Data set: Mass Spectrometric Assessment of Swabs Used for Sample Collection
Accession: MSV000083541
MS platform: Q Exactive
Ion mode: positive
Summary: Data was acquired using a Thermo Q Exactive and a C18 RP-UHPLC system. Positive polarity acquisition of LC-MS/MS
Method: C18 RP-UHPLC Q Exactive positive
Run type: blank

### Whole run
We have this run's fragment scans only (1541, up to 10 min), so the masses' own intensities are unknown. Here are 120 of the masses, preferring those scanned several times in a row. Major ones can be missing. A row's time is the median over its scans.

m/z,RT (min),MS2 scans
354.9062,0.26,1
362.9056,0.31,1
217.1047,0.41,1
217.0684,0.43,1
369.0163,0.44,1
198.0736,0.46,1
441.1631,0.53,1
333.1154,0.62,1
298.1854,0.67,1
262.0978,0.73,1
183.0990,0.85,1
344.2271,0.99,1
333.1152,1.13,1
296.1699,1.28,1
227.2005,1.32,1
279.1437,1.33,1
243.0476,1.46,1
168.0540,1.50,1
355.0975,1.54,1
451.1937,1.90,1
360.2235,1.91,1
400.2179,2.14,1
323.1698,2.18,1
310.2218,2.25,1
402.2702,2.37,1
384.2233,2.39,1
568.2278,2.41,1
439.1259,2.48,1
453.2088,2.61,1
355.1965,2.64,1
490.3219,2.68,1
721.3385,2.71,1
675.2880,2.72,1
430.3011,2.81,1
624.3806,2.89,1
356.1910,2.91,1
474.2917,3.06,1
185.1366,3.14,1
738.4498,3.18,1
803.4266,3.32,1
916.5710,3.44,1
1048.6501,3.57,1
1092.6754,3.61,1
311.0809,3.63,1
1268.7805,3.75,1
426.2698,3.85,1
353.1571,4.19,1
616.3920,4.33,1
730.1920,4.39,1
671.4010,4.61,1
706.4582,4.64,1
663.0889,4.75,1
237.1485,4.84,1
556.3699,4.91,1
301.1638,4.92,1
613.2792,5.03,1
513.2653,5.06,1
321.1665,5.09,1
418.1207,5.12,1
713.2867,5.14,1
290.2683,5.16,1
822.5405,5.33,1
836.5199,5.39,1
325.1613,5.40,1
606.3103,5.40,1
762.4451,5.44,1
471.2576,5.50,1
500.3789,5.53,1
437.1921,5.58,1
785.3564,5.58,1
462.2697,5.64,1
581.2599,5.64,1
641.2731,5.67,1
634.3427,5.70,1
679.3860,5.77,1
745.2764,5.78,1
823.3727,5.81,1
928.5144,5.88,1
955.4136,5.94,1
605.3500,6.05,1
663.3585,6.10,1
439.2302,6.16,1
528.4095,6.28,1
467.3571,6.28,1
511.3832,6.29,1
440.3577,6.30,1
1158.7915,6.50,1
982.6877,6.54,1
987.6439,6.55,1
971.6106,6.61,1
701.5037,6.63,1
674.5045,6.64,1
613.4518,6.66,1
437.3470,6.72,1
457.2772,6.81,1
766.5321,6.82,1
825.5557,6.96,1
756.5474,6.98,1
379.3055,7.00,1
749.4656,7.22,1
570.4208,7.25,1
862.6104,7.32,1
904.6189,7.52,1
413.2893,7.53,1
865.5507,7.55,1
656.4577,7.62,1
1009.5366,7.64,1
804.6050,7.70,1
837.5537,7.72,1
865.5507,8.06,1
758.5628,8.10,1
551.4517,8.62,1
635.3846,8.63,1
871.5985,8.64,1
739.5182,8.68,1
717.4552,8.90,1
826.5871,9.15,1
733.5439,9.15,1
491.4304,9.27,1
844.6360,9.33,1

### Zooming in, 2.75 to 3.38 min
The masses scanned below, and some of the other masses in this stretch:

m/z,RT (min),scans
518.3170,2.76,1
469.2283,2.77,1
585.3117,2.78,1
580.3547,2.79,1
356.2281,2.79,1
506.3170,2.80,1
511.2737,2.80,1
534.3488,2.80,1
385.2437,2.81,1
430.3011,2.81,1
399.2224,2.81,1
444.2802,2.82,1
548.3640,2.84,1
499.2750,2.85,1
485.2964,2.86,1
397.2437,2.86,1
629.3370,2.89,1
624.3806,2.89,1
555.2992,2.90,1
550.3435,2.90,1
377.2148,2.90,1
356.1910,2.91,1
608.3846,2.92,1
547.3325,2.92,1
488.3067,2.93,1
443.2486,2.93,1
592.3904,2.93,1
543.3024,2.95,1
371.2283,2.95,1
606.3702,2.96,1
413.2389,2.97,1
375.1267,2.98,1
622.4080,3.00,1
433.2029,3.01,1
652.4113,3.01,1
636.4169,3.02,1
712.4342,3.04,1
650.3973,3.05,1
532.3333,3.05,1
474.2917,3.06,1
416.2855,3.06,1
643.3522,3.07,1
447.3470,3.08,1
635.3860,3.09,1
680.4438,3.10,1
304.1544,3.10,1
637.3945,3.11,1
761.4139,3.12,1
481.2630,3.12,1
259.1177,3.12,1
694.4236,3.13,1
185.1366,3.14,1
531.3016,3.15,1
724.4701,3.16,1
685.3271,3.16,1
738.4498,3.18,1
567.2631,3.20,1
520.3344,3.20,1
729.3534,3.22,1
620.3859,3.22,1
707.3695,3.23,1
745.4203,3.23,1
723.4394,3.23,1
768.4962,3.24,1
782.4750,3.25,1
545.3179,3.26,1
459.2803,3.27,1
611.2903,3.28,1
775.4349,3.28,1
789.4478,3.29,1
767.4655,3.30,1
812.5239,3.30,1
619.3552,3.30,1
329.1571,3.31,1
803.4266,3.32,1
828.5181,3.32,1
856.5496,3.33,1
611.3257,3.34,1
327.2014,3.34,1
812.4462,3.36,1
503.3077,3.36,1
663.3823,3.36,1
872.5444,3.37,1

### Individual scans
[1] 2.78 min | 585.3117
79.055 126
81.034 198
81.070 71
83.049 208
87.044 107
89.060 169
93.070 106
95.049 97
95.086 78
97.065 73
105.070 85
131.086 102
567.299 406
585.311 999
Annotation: Low-mass fragments fit 105.070 C8H9+, 97.065 C6H9O+, 95.086 C7H11+, 95.049 C6H7O+, 93.070 C7H9+, 89.060 C4H9O2+, 87.044 C4H7O2+, 83.049 C5H7O+, 81.070 C6H9+, 81.034 C5H5O+, 79.055 C6H7+. Candidate ion formulas, none certain: C30H51O7P2+ 0.46.

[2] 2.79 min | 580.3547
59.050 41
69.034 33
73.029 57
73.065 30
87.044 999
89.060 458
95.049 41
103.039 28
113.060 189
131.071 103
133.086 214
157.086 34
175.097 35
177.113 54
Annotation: Best ion formula, uncertain: C24H54NO14+. Estimated probability 0.66.
Annotated peaks: 59.050: C3H7O+; 73.029: C3H5O2+; 87.044: C4H7O2+; 89.060: C4H9O2+; 95.049: C6H7O+; 113.060: C6H9O2+; 131.071: C6H11O3+
Ranked candidates for C24H50O14 [M+NH4]+: OCCOCCOCCOCCOCCOCCOCCOCCOCCOCCOCCOCCOO: 0.20; OCCOCCOCCOCCOCCOCCOOCCOCCOCCOCCOCCOCCO: 0.04; not listed: 0.76

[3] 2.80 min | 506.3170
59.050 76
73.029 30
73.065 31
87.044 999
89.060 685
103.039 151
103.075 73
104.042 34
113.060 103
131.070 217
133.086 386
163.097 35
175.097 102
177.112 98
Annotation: Best ion formula, uncertain: C21H48NO12+. Estimated probability 0.69. Likely class: Organooxygen compounds.
Annotated peaks: 59.050: C3H7O+; 87.044: C4H7O2+; 89.060: C4H9O2+; 103.039: C4H7O3+; 103.075: C5H11O2+; 113.060: C6H9O2+; 131.070: C6H11O3+; 175.097: C8H15O4+
Ranked candidates for C21H44O12 [M+NH4]+: OCCOCCOCC(COCCOCCO)(COCCOCCO)COCCOCCO: 0.10; COC(O)COCCOCCOCCOCCOCCOCCOCCOCCOCCO: 0.05; not listed: 0.85

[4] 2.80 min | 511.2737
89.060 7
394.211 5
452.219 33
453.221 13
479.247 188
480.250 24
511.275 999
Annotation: C21H44NaO12+; most likely C21H44O12 as [M+Na]+. No structure assigned. Another ion of the same compound would help confirm this. Estimated probability 0.75.
Annotated peaks: 479.247: C20H40NaO11+ loss of CH4O; 511.275: C21H44NaO12+ precursor

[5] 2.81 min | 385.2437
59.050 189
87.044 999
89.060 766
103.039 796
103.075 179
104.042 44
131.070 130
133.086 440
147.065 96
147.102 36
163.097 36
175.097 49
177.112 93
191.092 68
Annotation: C17H37O9+; most likely C17H36O9 as [M+H]+. No structure assigned. Estimated probability 0.94. Likely class: Organooxygen compounds.
Annotated peaks: 59.050: C3H7O+; 87.044: C4H7O2+; 89.060: C4H9O2+; 103.039: C4H7O3+; 103.075: C5H11O2+; 131.070: C6H11O3+; 147.065: C6H11O4+; 175.097: C8H15O4+; 191.092: C8H15O5+
Ranked candidates for C17H36O9 [M+H]+: COCCOCCOCCOCCOCCOCCOCCOCCO: 0.49; not listed: 0.51

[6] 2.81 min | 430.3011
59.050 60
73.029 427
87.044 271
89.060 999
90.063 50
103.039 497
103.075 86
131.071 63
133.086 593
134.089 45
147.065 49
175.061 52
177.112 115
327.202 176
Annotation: C19H44NO9+; most likely C19H40O9 as [M+NH4]+. No structure assigned. Estimated probability 0.93. Likely class: Organooxygen compounds.
Annotated peaks: 59.050: C3H7O+; 73.029: C3H5O2+; 87.044: C4H7O2+; 89.060: C4H9O2+; 103.039: C4H7O3+; 103.075: C5H11O2+; 131.071: C6H11O3+; 147.065: C6H11O4+; 175.061: C7H11O5+; 327.202: C14H31O8+

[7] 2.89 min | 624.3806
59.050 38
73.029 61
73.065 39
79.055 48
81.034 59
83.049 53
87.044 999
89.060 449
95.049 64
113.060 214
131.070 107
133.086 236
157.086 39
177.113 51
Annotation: The ion is C26H58NO15+. Another ion of the same compound would help confirm this. Estimated probability 0.94.
Annotated peaks: 73.029: C3H5O2+; 79.055: C6H7+; 81.034: C5H5O+; 83.049: C5H7O+; 87.044: C4H7O2+; 89.060: C4H9O2+; 95.049: C6H7O+; 113.060: C6H9O2+; 131.070: C6H11O3+

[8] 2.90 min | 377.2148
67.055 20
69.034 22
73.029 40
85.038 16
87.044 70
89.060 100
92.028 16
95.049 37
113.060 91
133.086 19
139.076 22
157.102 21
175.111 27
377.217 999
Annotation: Low-mass fragments fit 113.060 C6H9O2+, 95.049 C6H7O+, 89.060 C4H9O2+, 87.044 C4H7O2+, 73.029 C3H5O2+, 69.034 C4H5O+, 67.055 C5H7+.

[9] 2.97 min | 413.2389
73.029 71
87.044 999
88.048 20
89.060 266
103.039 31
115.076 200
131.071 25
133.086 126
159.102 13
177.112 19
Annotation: C18H37O10+; most likely C18H36O10 as [M+H]+. No structure assigned. Estimated probability 0.97.
Annotated peaks: 73.029: C3H5O2+; 87.044: C4H7O2+; 89.060: C4H9O2+; 115.076: C6H11O2+
Ranked candidates for C18H36O10 [M+H]+: CC(=O)OCCOCCOCCOCCOCCOCCOCCOCCO (in silico): 0.15; OCCOCCOCCOC=COCCOCCOCCOCCOCCO: 0.08; COC(=O)CCOCCOCCOCCOCCOCCOCCOCCO: 0.07; not listed: 0.70

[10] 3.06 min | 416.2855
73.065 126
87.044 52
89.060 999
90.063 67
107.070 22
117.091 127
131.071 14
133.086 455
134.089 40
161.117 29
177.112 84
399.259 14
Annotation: Likely 3,6,9,12,15,18,21,24-octaoxahexacosan-1-ol, CCOCCOCCOCCOCCOCCOCCOCCOCCO (C18H38O9, [M+NH4]+). Estimated probability 0.73.
Annotated peaks: 73.065: C4H9O+ from *CCOCC; 87.044: C4H7O2+; 89.060: C4H9O2+; 117.091: C6H13O2+ from *CCOCCOCC
Ranked candidates for C18H38O9 [M+NH4]+: 3,6,9,12,15,18,21,24-octaoxahexacosan-1-ol, CCOCCOCCOCCOCCOCCOCCOCCOCCO: 0.73; not listed: 0.27

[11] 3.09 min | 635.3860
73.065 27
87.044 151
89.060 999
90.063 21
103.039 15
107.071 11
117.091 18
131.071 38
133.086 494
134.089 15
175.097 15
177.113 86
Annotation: Likely HO-PEG14-OH, OCCOCCOCCOCCOCCOCCOCCOCCOCCOCCOCCOCCOCCOCCO or a close isomer (C28H58O15, [M+H]+). Estimated probability 0.81. Likely class: Organooxygen compounds.
Annotated peaks: 87.044: C4H7O2+; 89.060: C4H9O2+
Ranked candidates for C28H58O15 [M+H]+: HO-PEG14-OH, OCCOCCOCCOCCOCCOCCOCCOCCOCCOCCOCCOCCOCCOCCO: 0.42; not listed: 0.58

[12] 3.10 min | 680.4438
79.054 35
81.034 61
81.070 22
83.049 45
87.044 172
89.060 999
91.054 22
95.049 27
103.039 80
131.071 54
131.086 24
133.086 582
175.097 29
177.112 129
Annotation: C30H66NO15+; most likely C30H62O15 as [M+NH4]+. No structure assigned. Estimated probability 0.86.
Annotated peaks: 81.034: C5H5O+; 83.049: C5H7O+; 87.044: C4H7O2+; 89.060: C4H9O2+; 103.039: C4H7O3+; 131.071: C6H11O3+
Ranked candidates for C30H62O15 [M+NH4]+: CCOCCOCCOCCOCCOCCOCCOCCOCCOCCOCCOCCOCCOCCOCCO: 0.43; OCCOCCOCCOCCOCCOCCOCCCCOCCOCCOCCOCCOCCOCCOCCO: 0.17; not listed: 0.40

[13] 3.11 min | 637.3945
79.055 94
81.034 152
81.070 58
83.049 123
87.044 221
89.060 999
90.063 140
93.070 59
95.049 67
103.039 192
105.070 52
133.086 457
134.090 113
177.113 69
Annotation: Candidate ion formulas, none certain: C35H57O10+ 0.72. If C35H57O10+: fragments: 105.070 C8H9+, 103.039 C4H7O3+, 95.049 C6H7O+, 93.070 C7H9+, 87.044 C4H7O2+, 83.049 C5H7O+, 81.070 C6H9+, 81.034 C5H5O+, 79.055 C6H7+.

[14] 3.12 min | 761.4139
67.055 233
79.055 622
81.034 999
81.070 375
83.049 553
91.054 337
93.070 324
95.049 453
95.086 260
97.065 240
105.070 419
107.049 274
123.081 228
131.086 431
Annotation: Low-mass fragments fit 123.081 C8H11O+, 107.049 C7H7O+, 105.070 C8H9+, 97.065 C6H9O+, 95.086 C7H11+, 95.049 C6H7O+, 93.070 C7H9+, 91.054 C7H7+, 83.049 C5H7O+, 81.070 C6H9+, 81.034 C5H5O+, 79.055 C6H7+, 67.055 C5H7+.

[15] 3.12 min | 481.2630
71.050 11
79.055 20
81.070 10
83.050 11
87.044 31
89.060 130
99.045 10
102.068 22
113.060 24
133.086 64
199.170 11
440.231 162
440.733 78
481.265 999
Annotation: Low-mass fragments fit 99.045 C5H7O2+, 89.060 C4H9O2+, 87.044 C4H7O2+, 83.050 C5H7O+, 81.070 C6H9+, 79.055 C6H7+, 71.050 C4H7O+.

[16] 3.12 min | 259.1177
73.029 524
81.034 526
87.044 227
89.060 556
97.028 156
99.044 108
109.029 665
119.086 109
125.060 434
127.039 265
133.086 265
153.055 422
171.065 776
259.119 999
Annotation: Best ion formula, uncertain: C12H19O6+. Estimated probability 0.81.
Annotated peaks: 73.029: C3H5O2+; 81.034: C5H5O+; 87.044: C4H7O2+; 89.060: C4H9O2+; 97.028: C5H5O2+; 99.044: C5H7O2+; 109.029: C6H5O2+; 119.086: C9H11+; 125.060: C7H9O2+; 127.039: C6H7O3+; 153.055: C8H9O3+; 171.065: C8H11O4+ loss of C4H8O2; 259.119: C12H19O6+ precursor

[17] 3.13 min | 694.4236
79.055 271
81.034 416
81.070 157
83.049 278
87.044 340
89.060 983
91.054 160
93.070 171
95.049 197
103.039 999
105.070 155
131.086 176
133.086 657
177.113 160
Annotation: Best ion formula, uncertain: C30H64NO16+. Estimated probability 0.60.
Annotated peaks: 79.055: C6H7+; 81.034: C5H5O+; 81.070: C6H9+; 83.049: C5H7O+; 87.044: C4H7O2+; 89.060: C4H9O2+; 91.054: C7H7+; 93.070: C7H9+; 95.049: C6H7O+; 103.039: C4H7O3+; 105.070: C8H9+

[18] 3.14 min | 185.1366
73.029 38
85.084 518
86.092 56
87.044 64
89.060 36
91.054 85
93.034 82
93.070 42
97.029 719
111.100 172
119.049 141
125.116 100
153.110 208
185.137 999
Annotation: Best ion formula, uncertain: C10H18NO2+. The selected precursor is its M+1 isotope peak.

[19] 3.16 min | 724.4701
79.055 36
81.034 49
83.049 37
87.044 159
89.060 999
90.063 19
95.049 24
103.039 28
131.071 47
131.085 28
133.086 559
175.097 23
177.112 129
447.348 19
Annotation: Best ion formula, uncertain: C32H70NO16+. Estimated probability 0.51.
Annotated peaks: 81.034: C5H5O+; 87.044: C4H7O2+; 89.060: C4H9O2+; 131.071: C6H11O3+
Ranked candidates for C32H66O16 [M+NH4]+: OCCOCCOCCOCCOCCOCCOCCOCCCCOCCOCCOCCOCCOCCOCCOCCO (in silico): 0.08; CCOCCOCCOCCOCCOCCOCCOCCOCCOCCOCCOCCOCCOCCOCCOCCO: 0.07; not listed: 0.85

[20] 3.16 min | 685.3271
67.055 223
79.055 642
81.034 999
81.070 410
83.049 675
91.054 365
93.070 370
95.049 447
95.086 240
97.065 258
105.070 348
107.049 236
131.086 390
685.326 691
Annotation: Candidate ion formulas, none certain: C30H53O17+ 0.83. If right, neutral C30H52O17, [M+H]+. If C30H53O17+: assigned product ions: 107.049 C7H7O+, 105.070 C8H9+, 97.065 C6H9O+, 95.086 C7H11+, 95.049 C6H7O+, 93.070 C7H9+, 91.054 C7H7+, 83.049 C5H7O+, 81.070 C6H9+, 81.034 C5H5O+, 79.055 C6H7+, 67.055 C5H7+.

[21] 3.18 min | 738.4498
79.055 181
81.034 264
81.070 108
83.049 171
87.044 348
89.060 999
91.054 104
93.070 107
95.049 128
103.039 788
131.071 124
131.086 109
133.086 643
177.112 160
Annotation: Low-mass fragments fit 131.071 C6H11O3+, 103.039 C4H7O3+, 95.049 C6H7O+, 93.070 C7H9+, 91.054 C7H7+, 89.060 C4H9O2+, 87.044 C4H7O2+, 83.049 C5H7O+, 81.070 C6H9+, 81.034 C5H5O+, 79.055 C6H7+.

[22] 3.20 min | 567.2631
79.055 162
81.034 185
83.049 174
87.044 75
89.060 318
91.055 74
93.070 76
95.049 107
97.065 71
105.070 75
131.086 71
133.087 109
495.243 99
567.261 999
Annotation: Low-mass fragments fit 105.070 C8H9+, 97.065 C6H9O+, 95.049 C6H7O+, 93.070 C7H9+, 91.055 C7H7+, 89.060 C4H9O2+, 87.044 C4H7O2+, 83.049 C5H7O+, 81.034 C5H5O+, 79.055 C6H7+. Candidate ion formulas, none certain: C25H43O14+ 0.30.

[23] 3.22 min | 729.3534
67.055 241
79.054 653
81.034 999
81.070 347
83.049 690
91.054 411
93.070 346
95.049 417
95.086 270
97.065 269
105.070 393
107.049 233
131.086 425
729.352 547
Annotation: Candidate ion formulas, none certain: C32H57O18+ 0.88. If right, neutral C32H56O18, [M+H]+. If C32H57O18+: fragments: 107.049 C7H7O+, 105.070 C8H9+, 97.065 C6H9O+, 95.086 C7H11+, 95.049 C6H7O+, 93.070 C7H9+, 91.054 C7H7+, 83.049 C5H7O+, 81.070 C6H9+, 81.034 C5H5O+, 79.054 C6H7+, 67.055 C5H7+.

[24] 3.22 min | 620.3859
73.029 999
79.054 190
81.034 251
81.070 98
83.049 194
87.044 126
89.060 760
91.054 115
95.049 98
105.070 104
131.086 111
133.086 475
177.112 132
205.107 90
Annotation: C27H58NO14+; most likely C27H54O14 as [M+NH4]+. No structure assigned. A better scan would help confirm this. Estimated probability 0.74.
Annotated peaks: 73.029: C3H5O2+; 79.054: C6H7+; 81.034: C5H5O+; 81.070: C6H9+; 83.049: C5H7O+; 87.044: C4H7O2+; 89.060: C4H9O2+; 91.054: C7H7+; 95.049: C6H7O+; 105.070: C8H9+; 205.107: C9H17O5+
Ranked candidates for C27H54O14 [M+NH4]+: CCOC(=O)CCOCCOCCOCCOCCOCCOCCOCCOCCOCCOCCOCCO: 0.37; not listed: 0.63

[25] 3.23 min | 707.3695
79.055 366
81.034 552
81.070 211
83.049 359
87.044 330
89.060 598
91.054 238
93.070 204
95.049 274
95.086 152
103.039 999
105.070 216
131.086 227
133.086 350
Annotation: Candidate ion formulas, none certain: C30H59O18+ 0.64. If right, neutral C30H58O18, [M+H]+. If C30H59O18+: fragments: 105.070 C8H9+, 103.039 C4H7O3+, 95.086 C7H11+, 95.049 C6H7O+, 93.070 C7H9+, 91.054 C7H7+, 89.060 C4H9O2+, 87.044 C4H7O2+, 83.049 C5H7O+, 81.070 C6H9+, 81.034 C5H5O+, 79.055 C6H7+.

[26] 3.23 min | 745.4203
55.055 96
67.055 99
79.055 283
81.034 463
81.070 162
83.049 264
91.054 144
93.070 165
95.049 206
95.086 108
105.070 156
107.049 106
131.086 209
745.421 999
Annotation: Likely HO-PEG16-OH, OCCOCCOCCOCCOCCOCCOCCOCCOCCOCCOCCOCCOCCOCCOCCOCCO (C32H66O17, [M+Na]+). Another ion of the same compound would help confirm this. Estimated probability 0.75.
Annotated peaks: 55.055: C4H7+; 67.055: C5H7+; 79.055: C6H7+; 81.034: C5H5O+; 81.070: C6H9+; 83.049: C5H7O+; 91.054: C7H7+; 93.070: C7H9+; 95.049: C6H7O+; 95.086: C7H11+; 105.070: C8H9+; 107.049: C7H7O+; 745.421: C32H66NaO17+ precursor

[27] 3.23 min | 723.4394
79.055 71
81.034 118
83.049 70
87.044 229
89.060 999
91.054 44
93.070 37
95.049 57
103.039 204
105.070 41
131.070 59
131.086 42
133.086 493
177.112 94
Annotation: Elutes with scan 26, and together they fit one molecule, C32H66O17, as [M+Na]+ there and [M+H]+ here. Likely HO-PEG16-OH, OCCOCCOCCOCCOCCOCCOCCOCCOCCOCCOCCOCCOCCOCCOCCOCCO or a close isomer (C32H66O17, [M+H]+). Estimated probability 0.90. Likely class: Organooxygen compounds.
Annotated peaks: 79.055: C6H7+; 81.034: C5H5O+; 83.049: C5H7O+; 87.044: C4H7O2+; 89.060: C4H9O2+; 91.054: C7H7+; 95.049: C6H7O+; 103.039: C4H7O3+; 105.070: C8H9+; 131.070: C6H11O3+
Ranked candidates for C32H66O17 [M+H]+: HO-PEG16-OH, OCCOCCOCCOCCOCCOCCOCCOCCOCCOCCOCCOCCOCCOCCOCCOCCO: 0.45; not listed: 0.55

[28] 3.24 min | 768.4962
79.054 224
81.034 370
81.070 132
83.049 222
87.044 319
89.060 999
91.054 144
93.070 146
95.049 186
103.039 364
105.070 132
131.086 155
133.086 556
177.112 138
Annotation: C34H74NO17+; most likely C34H70O17 as [M+NH4]+. No structure assigned. A better scan would help confirm this. Estimated probability 0.77.
Annotated peaks: 79.054: C6H7+; 81.034: C5H5O+; 81.070: C6H9+; 83.049: C5H7O+; 87.044: C4H7O2+; 89.060: C4H9O2+; 91.054: C7H7+; 93.070: C7H9+; 95.049: C6H7O+; 103.039: C4H7O3+; 105.070: C8H9+
Ranked candidates for C34H70O17 [M+NH4]+: CCOCCOCCOCCOCCOCCOCCOCCOCCOCCOCCOCCOCCOCCOCCOCCOCCO (in silico): 0.10; not listed: 0.90

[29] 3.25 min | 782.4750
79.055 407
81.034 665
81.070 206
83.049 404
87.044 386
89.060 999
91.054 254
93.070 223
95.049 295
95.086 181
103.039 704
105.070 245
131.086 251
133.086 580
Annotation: Low-mass fragments fit 105.070 C8H9+, 103.039 C4H7O3+, 95.086 C7H11+, 95.049 C6H7O+, 93.070 C7H9+, 91.054 C7H7+, 89.060 C4H9O2+, 87.044 C4H7O2+, 83.049 C5H7O+, 81.070 C6H9+, 81.034 C5H5O+, 79.055 C6H7+.

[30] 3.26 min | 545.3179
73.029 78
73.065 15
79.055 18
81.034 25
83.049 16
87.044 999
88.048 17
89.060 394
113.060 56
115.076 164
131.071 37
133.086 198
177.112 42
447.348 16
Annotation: Best ion formula, uncertain: C24H49O13+. Estimated probability 0.83.
Annotated peaks: 73.029: C3H5O2+; 87.044: C4H7O2+; 89.060: C4H9O2+; 113.060: C6H9O2+; 115.076: C6H11O2+

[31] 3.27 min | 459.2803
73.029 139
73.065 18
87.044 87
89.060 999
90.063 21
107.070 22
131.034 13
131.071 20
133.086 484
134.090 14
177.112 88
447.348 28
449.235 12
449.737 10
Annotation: Tentatively decaethylene glycol, OCCOCCOCCOCCOCCOCCOCCOCCOCCOCCO (C20H42O11, [M+H]+). Estimated probability 0.58. Likely class: Organooxygen compounds.
Annotated peaks: 73.029: C3H5O2+; 87.044: C4H7O2+; 89.060: C4H9O2+
Ranked candidates for C20H42O11 [M+H]+: decaethylene glycol, OCCOCCOCCOCCOCCOCCOCCOCCOCCOCCO: 0.58; not listed: 0.42

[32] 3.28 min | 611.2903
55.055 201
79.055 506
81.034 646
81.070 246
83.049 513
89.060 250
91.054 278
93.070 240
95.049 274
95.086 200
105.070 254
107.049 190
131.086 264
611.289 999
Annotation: Candidate ion formulas, none certain: C27H47O15+ 0.78. If right, neutral C27H46O15, [M+H]+. If C27H47O15+: peaks explained: 107.049 C7H7O+, 105.070 C8H9+, 95.086 C7H11+, 95.049 C6H7O+, 93.070 C7H9+, 91.054 C7H7+, 89.060 C4H9O2+, 83.049 C5H7O+, 81.070 C6H9+, 81.034 C5H5O+, 79.055 C6H7+, 55.055 C4H7+.

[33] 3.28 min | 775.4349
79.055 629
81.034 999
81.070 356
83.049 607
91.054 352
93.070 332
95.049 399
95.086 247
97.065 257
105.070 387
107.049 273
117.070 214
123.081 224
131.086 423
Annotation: Low-mass fragments fit 123.081 C8H11O+, 117.070 C9H9+, 107.049 C7H7O+, 105.070 C8H9+, 97.065 C6H9O+, 95.086 C7H11+, 95.049 C6H7O+, 93.070 C7H9+, 91.054 C7H7+, 83.049 C5H7O+, 81.070 C6H9+, 81.034 C5H5O+, 79.055 C6H7+.

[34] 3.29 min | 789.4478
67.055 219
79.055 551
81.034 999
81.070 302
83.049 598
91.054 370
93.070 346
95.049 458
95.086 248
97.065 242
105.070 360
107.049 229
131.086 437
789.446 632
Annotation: Tentatively HO-PEG17-OH, OCCOCCOCCOCCOCCOCCOCCOCCOCCOCCOCCOCCOCCOCCOCCOCCOCCO (C34H70O18, [M+Na]+). Another ion of the same compound would help confirm this. Estimated probability 0.66.
Annotated peaks: 67.055: C5H7+; 79.055: C6H7+; 81.034: C5H5O+; 81.070: C6H9+; 83.049: C5H7O+; 91.054: C7H7+; 93.070: C7H9+; 95.049: C6H7O+; 95.086: C7H11+; 97.065: C6H9O+; 105.070: C8H9+; 107.049: C7H7O+; 789.446: C34H70NaO18+ precursor

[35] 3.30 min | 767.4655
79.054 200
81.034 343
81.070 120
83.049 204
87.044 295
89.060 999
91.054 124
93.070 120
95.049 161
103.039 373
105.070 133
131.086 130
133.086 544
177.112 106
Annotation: Comes out with scan 34, and the two masses fit one molecule, C34H70O18, as [M+Na]+ there and [M+H]+ here. Likely HO-PEG17-OH, OCCOCCOCCOCCOCCOCCOCCOCCOCCOCCOCCOCCOCCOCCOCCOCCOCCO (C34H70O18, [M+H]+). A better scan would help confirm this. Estimated probability 0.73.
Annotated peaks: 79.054: C6H7+; 81.034: C5H5O+; 81.070: C6H9+; 83.049: C5H7O+; 87.044: C4H7O2+; 89.060: C4H9O2+ from *CCOCCO; 91.054: C7H7+; 93.070: C7H9+; 95.049: C6H7O+; 103.039: C4H7O3+; 105.070: C8H9+
Ranked candidates for C34H70O18 [M+H]+: HO-PEG17-OH, OCCOCCOCCOCCOCCOCCOCCOCCOCCOCCOCCOCCOCCOCCOCCOCCOCCO: 0.73; not listed: 0.27

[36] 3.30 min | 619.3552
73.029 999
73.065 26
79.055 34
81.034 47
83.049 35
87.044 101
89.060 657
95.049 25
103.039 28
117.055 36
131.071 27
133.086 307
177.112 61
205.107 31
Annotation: The ion is C27H55O15+. Estimated probability 0.94. Likely class: Carboxylic acids and derivatives.
Annotated peaks: 73.029: C3H5O2+; 81.034: C5H5O+; 87.044: C4H7O2+; 89.060: C4H9O2+

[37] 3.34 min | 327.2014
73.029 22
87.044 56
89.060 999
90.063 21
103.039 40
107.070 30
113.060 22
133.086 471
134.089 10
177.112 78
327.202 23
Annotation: The ion is C14H31O8+. May be an in-source fragment. Estimated probability 1.00.
Annotated peaks: 87.044: C4H7O2+; 89.060: C4H9O2+; 327.202: C14H31O8+ precursor

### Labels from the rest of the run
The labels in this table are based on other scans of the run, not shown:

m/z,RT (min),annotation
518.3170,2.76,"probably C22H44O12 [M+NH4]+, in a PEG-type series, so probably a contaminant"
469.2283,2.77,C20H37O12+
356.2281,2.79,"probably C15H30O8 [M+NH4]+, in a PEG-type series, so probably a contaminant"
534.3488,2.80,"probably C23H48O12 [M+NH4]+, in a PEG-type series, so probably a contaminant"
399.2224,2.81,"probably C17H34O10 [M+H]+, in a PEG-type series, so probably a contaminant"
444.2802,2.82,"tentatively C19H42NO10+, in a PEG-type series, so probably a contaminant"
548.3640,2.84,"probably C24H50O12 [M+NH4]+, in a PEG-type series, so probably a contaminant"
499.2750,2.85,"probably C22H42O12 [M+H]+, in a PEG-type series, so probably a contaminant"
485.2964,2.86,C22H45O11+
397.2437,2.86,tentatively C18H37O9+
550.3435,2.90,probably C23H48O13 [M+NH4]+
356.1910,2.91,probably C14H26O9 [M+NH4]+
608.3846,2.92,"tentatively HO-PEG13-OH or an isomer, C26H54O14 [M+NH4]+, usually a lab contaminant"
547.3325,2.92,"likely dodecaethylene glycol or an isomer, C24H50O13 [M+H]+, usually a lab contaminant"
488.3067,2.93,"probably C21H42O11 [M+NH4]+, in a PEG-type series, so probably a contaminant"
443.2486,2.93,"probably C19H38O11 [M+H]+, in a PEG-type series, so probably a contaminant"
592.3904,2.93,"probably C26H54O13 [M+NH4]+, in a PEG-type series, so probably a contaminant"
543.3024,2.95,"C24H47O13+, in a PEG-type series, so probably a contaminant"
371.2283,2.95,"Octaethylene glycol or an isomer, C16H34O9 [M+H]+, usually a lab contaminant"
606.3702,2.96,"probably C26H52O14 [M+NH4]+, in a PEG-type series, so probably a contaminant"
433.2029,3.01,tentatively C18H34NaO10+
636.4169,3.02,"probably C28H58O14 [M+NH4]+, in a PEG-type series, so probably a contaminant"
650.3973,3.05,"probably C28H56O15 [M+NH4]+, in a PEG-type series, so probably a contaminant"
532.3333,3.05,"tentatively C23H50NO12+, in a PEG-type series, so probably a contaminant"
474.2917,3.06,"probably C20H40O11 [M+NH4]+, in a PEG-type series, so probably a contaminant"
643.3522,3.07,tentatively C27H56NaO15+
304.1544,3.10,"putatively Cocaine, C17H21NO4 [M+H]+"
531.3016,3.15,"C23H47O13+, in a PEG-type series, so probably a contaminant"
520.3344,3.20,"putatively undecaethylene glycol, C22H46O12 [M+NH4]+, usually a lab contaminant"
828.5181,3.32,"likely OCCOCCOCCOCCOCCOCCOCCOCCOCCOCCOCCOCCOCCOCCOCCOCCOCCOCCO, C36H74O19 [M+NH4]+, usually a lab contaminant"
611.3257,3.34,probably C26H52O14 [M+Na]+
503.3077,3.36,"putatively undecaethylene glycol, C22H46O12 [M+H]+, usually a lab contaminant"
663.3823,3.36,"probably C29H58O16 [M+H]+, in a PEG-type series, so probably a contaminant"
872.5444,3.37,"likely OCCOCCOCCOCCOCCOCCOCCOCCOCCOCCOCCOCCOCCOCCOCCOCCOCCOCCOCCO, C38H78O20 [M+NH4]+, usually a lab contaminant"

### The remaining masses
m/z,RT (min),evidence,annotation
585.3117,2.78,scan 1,unknown
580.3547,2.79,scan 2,tentatively C24H54NO14+
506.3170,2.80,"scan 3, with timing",probably [M+NH4]+ of the molecule that gives 511.2737 (C21H44O12)
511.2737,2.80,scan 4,probably C21H44O12 [M+Na]+
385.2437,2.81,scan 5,probably C17H36O9 [M+H]+
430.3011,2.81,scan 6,probably C19H40O9 [M+NH4]+
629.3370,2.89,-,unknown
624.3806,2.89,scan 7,probably C26H58NO15+
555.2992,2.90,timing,probably [M+Na]+ of the molecule that gives 550.3435 (C23H48O13)
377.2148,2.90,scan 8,unknown
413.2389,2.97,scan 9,probably C18H36O10 [M+H]+
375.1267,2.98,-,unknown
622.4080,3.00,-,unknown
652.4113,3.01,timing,"probably [M+NH4]+ of the molecule that gives 635.3860 (likely HO-PEG14-OH or an isomer), usually a lab contaminant"
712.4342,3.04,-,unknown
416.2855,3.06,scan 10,"likely 3,6,9,12,15,18,21,24-octaoxahexacosan-1-ol, C18H38O9 [M+NH4]+, usually a lab contaminant"
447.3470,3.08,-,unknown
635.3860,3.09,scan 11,"likely HO-PEG14-OH or an isomer, C28H58O15 [M+H]+, usually a lab contaminant"
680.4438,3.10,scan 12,"probably C30H62O15 [M+NH4]+, in a PEG-type series, so probably a contaminant"
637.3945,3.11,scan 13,unknown
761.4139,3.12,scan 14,unknown
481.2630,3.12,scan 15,unknown
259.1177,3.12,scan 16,tentatively C12H19O6+
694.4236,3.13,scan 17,"tentatively C30H64NO16+, in a PEG-type series, so probably a contaminant"
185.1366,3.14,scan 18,perhaps an isotope peak of C10H18NO2+
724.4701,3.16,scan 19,"tentatively C32H70NO16+, in a PEG-type series, so probably a contaminant"
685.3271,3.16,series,"likely a PEG-type polymer or detergent, one of a series 44.026 Da apart in neutral mass"
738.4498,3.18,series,"likely a PEG-type polymer or detergent, one of a series 44.026 Da apart in neutral mass"
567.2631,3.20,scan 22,unknown
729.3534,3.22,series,"likely a PEG-type polymer or detergent, one of a series 44.026 Da apart in neutral mass"
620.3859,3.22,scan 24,probably C27H54O14 [M+NH4]+
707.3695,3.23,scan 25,unknown
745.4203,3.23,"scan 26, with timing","probably [M+Na]+ of the molecule that gives 723.4394 (likely HO-PEG16-OH or an isomer), usually a lab contaminant"
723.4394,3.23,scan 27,"likely HO-PEG16-OH or an isomer, C32H66O17 [M+H]+, usually a lab contaminant"
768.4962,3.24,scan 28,"probably C34H70O17 [M+NH4]+, in a PEG-type series, so probably a contaminant"
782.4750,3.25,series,"likely a PEG-type polymer or detergent, one of a series 44.026 Da apart in neutral mass"
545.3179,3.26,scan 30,tentatively C24H49O13+
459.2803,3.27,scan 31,"tentatively decaethylene glycol, C20H42O11 [M+H]+, usually a lab contaminant"
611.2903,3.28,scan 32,unknown
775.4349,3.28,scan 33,unknown
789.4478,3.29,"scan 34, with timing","probably [M+Na]+ of the molecule that gives 767.4655 (likely HO-PEG17-OH), usually a lab contaminant"
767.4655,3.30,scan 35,"likely HO-PEG17-OH, C34H70O18 [M+H]+, usually a lab contaminant"
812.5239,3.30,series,"likely a PEG-type polymer or detergent, one of a series 44.026 Da apart in neutral mass"
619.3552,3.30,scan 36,"C27H55O15+, in a PEG-type series, so probably a contaminant"
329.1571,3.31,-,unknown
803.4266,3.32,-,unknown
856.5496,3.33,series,"likely a PEG-type polymer or detergent, one of a series 44.026 Da apart in neutral mass"
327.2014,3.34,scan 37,C14H31O8+
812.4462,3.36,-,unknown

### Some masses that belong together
- At 2.80 min, 2 masses probably come from one molecule, C21H44O12: 511.2737 [M+Na]+ and 506.3170 [M+NH4]+.
- At 2.90 min, 2 masses probably come from one molecule, C23H48O13: 550.3435 [M+NH4]+ and 555.2992 [M+Na]+.
- At 3.09 min, 2 masses probably come from one molecule, likely HO-PEG14-OH or an isomer (C28H58O15), usually a lab contaminant: 635.3860 [M+H]+ and 652.4113 [M+NH4]+.
- At 3.23 min, 2 masses probably come from one molecule, likely HO-PEG16-OH or an isomer (C32H66O17), usually a lab contaminant: 723.4394 [M+H]+ and 745.4203 [M+Na]+.
- At 3.30 min, 2 masses probably come from one molecule, likely HO-PEG17-OH (C34H70O18), usually a lab contaminant: 767.4655 [M+H]+ and 789.4478 [M+Na]+.